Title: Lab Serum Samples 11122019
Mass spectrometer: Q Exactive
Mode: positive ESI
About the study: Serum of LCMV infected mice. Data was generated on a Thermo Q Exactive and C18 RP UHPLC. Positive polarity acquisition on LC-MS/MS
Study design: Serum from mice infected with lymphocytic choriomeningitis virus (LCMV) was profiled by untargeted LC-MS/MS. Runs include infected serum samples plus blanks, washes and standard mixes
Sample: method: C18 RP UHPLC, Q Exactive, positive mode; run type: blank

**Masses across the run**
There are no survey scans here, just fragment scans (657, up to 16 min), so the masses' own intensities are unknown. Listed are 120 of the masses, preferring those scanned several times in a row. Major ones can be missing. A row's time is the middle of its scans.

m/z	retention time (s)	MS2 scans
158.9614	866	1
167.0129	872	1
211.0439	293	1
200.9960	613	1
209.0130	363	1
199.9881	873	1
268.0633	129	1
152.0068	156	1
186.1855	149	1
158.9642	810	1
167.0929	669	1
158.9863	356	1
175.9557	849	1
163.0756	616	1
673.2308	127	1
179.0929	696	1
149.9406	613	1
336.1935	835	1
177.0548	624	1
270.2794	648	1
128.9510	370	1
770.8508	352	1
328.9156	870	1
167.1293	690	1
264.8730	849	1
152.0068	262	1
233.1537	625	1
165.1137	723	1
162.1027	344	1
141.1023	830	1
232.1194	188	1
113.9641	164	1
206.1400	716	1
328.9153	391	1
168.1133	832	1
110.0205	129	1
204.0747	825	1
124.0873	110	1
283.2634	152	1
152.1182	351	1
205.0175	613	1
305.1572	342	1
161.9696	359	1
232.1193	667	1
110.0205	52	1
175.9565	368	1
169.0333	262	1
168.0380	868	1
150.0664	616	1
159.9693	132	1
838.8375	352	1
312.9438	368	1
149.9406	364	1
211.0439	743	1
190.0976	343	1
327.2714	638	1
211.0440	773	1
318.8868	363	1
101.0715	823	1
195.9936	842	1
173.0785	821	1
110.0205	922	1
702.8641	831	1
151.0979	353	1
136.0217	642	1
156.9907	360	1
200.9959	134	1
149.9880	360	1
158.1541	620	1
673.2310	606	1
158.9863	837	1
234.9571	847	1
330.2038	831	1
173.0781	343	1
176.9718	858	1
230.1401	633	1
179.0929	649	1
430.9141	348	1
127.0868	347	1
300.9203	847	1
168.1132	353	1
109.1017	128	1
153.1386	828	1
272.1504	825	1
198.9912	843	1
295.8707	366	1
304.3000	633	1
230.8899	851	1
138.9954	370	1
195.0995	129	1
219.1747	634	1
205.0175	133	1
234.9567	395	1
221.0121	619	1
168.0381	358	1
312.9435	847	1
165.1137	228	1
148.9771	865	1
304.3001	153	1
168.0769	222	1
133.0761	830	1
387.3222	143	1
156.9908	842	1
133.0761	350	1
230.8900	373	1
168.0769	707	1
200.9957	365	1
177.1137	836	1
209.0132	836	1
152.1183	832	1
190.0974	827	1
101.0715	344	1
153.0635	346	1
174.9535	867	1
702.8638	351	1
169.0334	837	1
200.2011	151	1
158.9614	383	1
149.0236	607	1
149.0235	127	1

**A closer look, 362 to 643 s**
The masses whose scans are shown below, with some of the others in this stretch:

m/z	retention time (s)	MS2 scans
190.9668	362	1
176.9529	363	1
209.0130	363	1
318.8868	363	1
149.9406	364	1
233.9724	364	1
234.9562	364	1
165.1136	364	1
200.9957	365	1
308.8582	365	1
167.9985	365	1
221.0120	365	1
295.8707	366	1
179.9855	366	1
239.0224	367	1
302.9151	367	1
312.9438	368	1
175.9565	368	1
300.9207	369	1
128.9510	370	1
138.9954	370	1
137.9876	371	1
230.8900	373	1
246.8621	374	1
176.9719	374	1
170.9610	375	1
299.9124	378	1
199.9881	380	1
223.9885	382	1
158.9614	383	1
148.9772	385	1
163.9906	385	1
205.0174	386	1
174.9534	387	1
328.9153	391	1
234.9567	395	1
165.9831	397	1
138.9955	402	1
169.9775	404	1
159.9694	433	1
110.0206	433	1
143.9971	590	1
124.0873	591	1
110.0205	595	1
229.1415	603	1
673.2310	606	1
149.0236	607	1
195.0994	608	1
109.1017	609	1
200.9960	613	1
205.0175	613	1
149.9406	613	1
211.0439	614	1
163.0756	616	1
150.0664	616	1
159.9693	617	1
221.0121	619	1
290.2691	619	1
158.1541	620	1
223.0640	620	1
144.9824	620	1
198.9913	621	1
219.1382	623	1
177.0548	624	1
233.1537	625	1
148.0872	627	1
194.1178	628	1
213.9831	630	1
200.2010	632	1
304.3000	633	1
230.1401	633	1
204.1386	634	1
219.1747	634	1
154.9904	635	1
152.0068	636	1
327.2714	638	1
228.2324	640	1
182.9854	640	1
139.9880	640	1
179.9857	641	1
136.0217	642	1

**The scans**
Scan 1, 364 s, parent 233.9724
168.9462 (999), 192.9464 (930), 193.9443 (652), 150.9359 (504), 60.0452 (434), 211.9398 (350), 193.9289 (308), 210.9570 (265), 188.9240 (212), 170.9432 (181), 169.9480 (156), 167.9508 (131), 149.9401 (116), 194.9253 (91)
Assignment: Reads as inorganic or metal-containing ion.

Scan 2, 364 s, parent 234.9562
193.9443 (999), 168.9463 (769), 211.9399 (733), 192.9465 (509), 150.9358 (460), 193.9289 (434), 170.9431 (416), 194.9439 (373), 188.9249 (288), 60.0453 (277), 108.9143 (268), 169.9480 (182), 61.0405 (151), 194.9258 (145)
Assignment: Reads as inorganic or metal-containing ion.

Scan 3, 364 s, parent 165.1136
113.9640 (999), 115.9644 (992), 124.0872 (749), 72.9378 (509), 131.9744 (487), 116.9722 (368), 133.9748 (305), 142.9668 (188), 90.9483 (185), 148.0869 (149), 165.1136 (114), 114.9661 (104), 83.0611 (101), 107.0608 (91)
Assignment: Best ion formula, uncertain: C8H13N4+. Some main peaks are unassigned, so the spectrum may be mixed.

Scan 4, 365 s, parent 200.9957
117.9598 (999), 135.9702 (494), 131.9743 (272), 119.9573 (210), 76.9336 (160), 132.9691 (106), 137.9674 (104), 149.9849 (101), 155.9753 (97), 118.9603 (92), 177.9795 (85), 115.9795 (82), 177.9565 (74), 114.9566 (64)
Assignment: Reads as inorganic or metal-containing ion.

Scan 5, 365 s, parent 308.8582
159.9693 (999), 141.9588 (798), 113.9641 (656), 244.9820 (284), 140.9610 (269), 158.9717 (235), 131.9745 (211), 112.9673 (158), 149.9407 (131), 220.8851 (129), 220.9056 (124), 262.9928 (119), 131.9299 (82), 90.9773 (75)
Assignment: Reads as inorganic or metal-containing ion.

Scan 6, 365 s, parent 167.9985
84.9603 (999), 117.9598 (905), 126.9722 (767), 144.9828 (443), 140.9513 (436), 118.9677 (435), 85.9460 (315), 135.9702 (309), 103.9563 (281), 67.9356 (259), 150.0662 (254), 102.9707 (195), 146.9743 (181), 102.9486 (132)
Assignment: Reads as inorganic or metal-containing ion.

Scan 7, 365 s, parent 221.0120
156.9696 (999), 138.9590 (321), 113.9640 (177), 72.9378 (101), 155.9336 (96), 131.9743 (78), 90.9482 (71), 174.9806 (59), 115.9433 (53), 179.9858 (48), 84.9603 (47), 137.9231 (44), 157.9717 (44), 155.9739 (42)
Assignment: Reads as inorganic or metal-containing ion.

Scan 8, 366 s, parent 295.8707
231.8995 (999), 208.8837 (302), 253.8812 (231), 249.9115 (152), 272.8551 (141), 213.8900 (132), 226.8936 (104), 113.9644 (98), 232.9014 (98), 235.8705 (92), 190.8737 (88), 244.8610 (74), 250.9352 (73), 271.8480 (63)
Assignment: Reads as inorganic or metal-containing ion.

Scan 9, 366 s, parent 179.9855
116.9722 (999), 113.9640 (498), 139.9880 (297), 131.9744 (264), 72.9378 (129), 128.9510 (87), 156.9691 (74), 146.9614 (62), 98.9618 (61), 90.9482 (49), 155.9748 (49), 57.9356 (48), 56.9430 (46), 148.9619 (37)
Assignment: Probably not a sample metabolite as such: iron adduct ion, FeC5H6N3O+.

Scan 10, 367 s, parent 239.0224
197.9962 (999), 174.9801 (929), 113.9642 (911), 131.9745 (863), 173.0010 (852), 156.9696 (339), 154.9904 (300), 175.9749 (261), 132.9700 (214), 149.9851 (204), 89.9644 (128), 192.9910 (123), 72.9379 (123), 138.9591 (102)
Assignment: Reads as inorganic or metal-containing ion.

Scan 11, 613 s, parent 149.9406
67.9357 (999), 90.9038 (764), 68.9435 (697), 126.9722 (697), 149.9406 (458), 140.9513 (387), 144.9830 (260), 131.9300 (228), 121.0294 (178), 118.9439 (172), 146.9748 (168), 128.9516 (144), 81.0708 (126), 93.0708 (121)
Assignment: Reads as inorganic or metal-containing ion.

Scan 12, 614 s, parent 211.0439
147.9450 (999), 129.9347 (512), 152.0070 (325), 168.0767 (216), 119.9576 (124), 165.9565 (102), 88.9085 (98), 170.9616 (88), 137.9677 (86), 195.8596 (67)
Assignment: Reads as inorganic or metal-containing ion.

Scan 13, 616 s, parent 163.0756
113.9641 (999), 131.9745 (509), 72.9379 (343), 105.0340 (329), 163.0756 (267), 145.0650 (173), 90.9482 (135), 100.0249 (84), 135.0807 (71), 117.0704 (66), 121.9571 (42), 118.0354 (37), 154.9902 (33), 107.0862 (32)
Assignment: Best ion formula, uncertain: C10H11O2+. Some main peaks are unassigned, so the spectrum may be mixed.

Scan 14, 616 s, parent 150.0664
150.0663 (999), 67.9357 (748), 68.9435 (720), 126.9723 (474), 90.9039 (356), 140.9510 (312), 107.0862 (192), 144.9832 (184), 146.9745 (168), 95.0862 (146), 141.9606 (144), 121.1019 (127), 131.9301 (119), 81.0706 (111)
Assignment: Best ion formula, uncertain: C7H8N3O+. The call may need more than this one scan. Some main peaks are unassigned, so the spectrum may be mixed.

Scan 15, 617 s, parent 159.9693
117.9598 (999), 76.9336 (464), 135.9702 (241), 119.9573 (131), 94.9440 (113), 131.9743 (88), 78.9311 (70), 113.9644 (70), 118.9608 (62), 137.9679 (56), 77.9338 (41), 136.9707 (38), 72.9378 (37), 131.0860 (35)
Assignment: Reads as inorganic or metal-containing ion.

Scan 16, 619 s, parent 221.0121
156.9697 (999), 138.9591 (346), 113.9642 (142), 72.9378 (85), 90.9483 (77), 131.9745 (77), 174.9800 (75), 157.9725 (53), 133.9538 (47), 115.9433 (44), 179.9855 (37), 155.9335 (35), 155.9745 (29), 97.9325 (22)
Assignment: Reads as inorganic or metal-containing ion.

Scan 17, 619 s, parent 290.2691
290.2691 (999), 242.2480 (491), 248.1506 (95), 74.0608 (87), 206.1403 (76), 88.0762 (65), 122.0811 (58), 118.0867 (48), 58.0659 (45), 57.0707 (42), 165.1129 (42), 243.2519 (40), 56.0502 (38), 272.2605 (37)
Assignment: Tentatively N,N-bis(2-hydroxyethyl)dodecan-1-amine oxide, CCCCCCCCCCCC[N+]([O-])(CCO)CCO or a related isomer (C16H35NO3, [M+H]+). Class: Organonitrogen compounds.
Fragment ions:
- 56.0502 C3H6N+
- 57.0707 C4H9+
- 58.0659 C3H8N+
- 74.0608 C3H8NO+
- 88.0762 C4H10NO+
- 118.0867 C5H12NO2+
- 122.0811 C4H12NO3+
- 242.2480 C15H32NO+ (CH4O2 lost)
- 272.2605 C16H34NO2+ (H2O lost)
- 290.2691 C16H36NO3+ (precursor)

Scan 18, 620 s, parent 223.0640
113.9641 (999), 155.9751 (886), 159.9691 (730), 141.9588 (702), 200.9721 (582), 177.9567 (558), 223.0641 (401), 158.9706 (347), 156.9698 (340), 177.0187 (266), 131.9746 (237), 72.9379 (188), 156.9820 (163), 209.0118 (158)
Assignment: Reads as inorganic or metal-containing ion.

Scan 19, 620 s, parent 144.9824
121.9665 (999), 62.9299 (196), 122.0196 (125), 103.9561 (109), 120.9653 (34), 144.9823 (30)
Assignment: Reads as inorganic or metal-containing ion.

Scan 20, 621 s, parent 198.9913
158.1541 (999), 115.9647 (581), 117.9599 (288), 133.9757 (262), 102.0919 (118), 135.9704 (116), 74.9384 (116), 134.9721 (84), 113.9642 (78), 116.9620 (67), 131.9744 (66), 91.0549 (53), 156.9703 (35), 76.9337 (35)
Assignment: Reads as inorganic or metal-containing ion.

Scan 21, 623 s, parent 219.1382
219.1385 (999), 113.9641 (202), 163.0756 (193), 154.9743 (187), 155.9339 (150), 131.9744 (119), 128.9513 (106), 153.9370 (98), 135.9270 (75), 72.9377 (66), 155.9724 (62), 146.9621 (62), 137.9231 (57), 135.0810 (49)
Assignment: Best ion formula, uncertain: C14H19O2+. The call may need more than this one scan.

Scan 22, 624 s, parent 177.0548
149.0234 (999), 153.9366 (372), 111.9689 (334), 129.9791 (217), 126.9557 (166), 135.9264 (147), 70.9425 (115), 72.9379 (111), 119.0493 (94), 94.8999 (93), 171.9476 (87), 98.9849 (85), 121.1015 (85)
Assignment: Best ion formula, uncertain: C10H9O3+.

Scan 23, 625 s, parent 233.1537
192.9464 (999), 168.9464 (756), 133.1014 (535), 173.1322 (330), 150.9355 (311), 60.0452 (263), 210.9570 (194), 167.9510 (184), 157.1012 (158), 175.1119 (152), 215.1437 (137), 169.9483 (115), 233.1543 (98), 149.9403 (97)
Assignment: Ion formula C15H21O2+; adduct and structure open. Some main peaks are unassigned, so the spectrum may be mixed.

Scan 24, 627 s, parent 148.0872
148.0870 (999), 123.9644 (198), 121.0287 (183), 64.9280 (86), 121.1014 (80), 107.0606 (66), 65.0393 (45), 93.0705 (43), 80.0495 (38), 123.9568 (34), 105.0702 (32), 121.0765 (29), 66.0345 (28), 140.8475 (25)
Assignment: Best ion formula, uncertain: C8H10N3+.

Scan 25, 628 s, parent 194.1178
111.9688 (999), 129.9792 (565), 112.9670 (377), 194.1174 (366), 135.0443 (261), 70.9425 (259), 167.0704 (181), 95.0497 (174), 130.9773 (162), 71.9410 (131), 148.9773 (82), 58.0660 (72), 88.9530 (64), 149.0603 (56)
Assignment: Best ion formula, uncertain: C11H16NO2+. Some main peaks are unassigned, so the spectrum may be mixed.

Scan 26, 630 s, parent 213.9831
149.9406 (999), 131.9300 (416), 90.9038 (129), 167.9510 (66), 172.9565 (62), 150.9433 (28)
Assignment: Reads as inorganic or metal-containing ion.

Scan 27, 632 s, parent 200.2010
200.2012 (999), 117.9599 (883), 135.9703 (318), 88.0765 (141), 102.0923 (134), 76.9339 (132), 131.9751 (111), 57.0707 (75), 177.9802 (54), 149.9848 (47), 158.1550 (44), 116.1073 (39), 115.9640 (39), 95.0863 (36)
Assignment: C12H26NO+; most likely C12H25NO as [M+H]+. No structure assigned. Some main peaks are unassigned, so the spectrum may be mixed.

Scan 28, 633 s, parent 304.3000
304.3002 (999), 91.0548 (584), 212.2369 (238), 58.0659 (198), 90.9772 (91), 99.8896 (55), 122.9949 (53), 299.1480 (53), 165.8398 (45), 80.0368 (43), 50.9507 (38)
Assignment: Tentatively Benzododecinium, CCCCCCCCCCCC[N+](C)(C)Cc1ccccc1 or a related isomer (C21H38N, [M]+). The call may need more than this one scan.
Fragment ions:
- 58.0659 C3H8N+
- 91.0548 C7H7+
- 304.3002 C21H38N+ (precursor)

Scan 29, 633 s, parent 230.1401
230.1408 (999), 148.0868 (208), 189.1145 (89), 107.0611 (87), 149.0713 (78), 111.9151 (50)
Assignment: Ion formula C12H16N5+; adduct and structure open. This scan alone may not settle the call.
Fragment ions:
- 107.0611 C6H7N2+
- 148.0868 C8H10N3+ (C4H6N2 lost)
- 149.0713 C6H7N5+•
- 189.1145 C10H13N4+ (C2H3N lost)
- 230.1408 C12H16N5+ (precursor)

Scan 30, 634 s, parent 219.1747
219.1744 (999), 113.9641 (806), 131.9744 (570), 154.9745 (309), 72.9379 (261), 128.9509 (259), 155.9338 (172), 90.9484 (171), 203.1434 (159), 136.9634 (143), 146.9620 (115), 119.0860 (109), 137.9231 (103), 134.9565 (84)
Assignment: Reads as inorganic or metal-containing ion.

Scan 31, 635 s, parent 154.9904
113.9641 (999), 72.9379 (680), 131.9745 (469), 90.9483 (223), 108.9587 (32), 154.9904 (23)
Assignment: Reads as inorganic or metal-containing ion.

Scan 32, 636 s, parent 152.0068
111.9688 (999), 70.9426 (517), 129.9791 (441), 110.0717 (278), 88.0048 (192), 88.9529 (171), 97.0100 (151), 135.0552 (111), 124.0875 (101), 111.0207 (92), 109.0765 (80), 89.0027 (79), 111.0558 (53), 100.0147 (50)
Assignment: Ion formula C3H3N3NaO3+; adduct and structure open. Another ion of the same compound would help confirm this. Some main peaks are unassigned, so the spectrum may be mixed.

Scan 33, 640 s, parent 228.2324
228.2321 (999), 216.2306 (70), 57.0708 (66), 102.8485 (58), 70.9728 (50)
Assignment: Best ion formula, uncertain: C14H30NO+.

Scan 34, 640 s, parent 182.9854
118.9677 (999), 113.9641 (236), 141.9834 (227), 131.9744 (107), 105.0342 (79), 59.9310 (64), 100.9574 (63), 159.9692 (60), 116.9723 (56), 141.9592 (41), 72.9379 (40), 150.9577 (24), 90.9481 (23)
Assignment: Reads as inorganic or metal-containing ion.

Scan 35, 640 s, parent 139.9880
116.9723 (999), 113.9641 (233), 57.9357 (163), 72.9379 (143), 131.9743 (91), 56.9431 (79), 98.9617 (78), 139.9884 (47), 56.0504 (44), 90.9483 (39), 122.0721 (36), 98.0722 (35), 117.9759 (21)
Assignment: Reads as inorganic or metal-containing ion.

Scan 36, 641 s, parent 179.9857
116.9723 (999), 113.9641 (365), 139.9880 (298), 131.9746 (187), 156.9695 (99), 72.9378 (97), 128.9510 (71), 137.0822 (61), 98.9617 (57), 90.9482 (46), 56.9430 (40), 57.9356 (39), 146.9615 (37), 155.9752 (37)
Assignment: Probably not a sample metabolite as such: iron adduct ion, FeC5H6N3O+.

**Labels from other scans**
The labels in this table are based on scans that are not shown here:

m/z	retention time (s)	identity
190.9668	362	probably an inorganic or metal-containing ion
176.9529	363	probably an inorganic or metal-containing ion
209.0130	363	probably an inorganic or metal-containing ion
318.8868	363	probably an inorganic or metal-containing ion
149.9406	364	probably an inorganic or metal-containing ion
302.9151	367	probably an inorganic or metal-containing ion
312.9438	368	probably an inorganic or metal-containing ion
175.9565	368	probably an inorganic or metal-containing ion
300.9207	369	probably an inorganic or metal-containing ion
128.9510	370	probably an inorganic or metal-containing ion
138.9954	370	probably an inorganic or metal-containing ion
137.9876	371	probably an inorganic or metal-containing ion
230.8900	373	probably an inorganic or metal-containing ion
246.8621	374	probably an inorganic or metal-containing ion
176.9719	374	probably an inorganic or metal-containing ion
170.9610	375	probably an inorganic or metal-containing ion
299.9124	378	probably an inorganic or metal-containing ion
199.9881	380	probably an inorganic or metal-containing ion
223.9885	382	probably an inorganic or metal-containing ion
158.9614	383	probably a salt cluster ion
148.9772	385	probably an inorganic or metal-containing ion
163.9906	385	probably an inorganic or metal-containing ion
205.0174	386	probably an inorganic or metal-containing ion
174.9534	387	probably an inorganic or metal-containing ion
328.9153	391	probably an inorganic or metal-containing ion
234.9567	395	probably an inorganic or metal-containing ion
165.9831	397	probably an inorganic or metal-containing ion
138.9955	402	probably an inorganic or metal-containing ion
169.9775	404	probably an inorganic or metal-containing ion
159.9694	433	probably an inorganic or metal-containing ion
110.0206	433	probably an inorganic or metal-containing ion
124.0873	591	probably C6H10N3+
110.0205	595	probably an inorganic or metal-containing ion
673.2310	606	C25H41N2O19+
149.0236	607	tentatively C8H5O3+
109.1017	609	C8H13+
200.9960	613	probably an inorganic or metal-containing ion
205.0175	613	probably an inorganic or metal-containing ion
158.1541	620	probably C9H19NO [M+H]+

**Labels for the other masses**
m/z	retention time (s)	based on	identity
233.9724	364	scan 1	probably an inorganic or metal-containing ion
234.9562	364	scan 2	probably an inorganic or metal-containing ion
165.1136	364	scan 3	tentatively C8H13N4+ (the spectrum may be mixed)
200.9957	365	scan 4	probably an inorganic or metal-containing ion
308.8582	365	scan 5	probably an inorganic or metal-containing ion
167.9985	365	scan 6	probably an inorganic or metal-containing ion
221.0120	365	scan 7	probably an inorganic or metal-containing ion
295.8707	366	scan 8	probably an inorganic or metal-containing ion
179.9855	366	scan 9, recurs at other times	probably an iron adduct ion (perhaps background, or a peak's tail)
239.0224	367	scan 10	probably an inorganic or metal-containing ion
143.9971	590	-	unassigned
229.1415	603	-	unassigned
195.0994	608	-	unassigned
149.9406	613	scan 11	probably an inorganic or metal-containing ion
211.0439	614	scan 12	probably an inorganic or metal-containing ion
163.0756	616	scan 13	tentatively C10H11O2+ (the spectrum may be mixed)
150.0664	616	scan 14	tentatively C7H8N3O+ (the spectrum may be mixed)
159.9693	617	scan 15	probably an inorganic or metal-containing ion
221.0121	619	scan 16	probably an inorganic or metal-containing ion
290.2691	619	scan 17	tentatively N,N-bis(2-hydroxyethyl)dodecan-1-amine oxide or an isomer, C16H35NO3 [M+H]+, usually a lab contaminant
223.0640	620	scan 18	probably an inorganic or metal-containing ion
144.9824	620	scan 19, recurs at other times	probably an inorganic or metal-containing ion (perhaps background, or a peak's tail)
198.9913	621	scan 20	probably an inorganic or metal-containing ion
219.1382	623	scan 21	tentatively C14H19O2+
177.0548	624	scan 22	tentatively C10H9O3+
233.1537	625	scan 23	probably C15H21O2+ (the spectrum may be mixed)
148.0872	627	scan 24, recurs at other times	tentatively C8H10N3+ (perhaps background, or a peak's tail)
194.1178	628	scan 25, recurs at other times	tentatively C11H16NO2+ (the spectrum may be mixed) (perhaps background, or a peak's tail)
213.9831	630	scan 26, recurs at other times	probably an inorganic or metal-containing ion (perhaps background, or a peak's tail)
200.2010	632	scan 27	probably C12H25NO [M+H]+ (the spectrum may be mixed)
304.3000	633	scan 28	tentatively Benzododecinium or an isomer, C21H38N [M]+, usually a lab contaminant
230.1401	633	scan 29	probably C12H16N5+
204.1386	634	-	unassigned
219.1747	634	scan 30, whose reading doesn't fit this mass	unassigned
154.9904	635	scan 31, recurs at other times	probably an inorganic or metal-containing ion (perhaps background, or a peak's tail)
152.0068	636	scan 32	probably C3H3N3NaO3+ (the spectrum may be mixed)
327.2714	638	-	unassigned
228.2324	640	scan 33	tentatively C14H30NO+
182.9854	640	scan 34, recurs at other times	probably an inorganic or metal-containing ion (perhaps background, or a peak's tail)
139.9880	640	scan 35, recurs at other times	probably an inorganic or metal-containing ion (perhaps background, or a peak's tail)
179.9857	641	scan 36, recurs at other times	probably an iron adduct ion (perhaps background, or a peak's tail)
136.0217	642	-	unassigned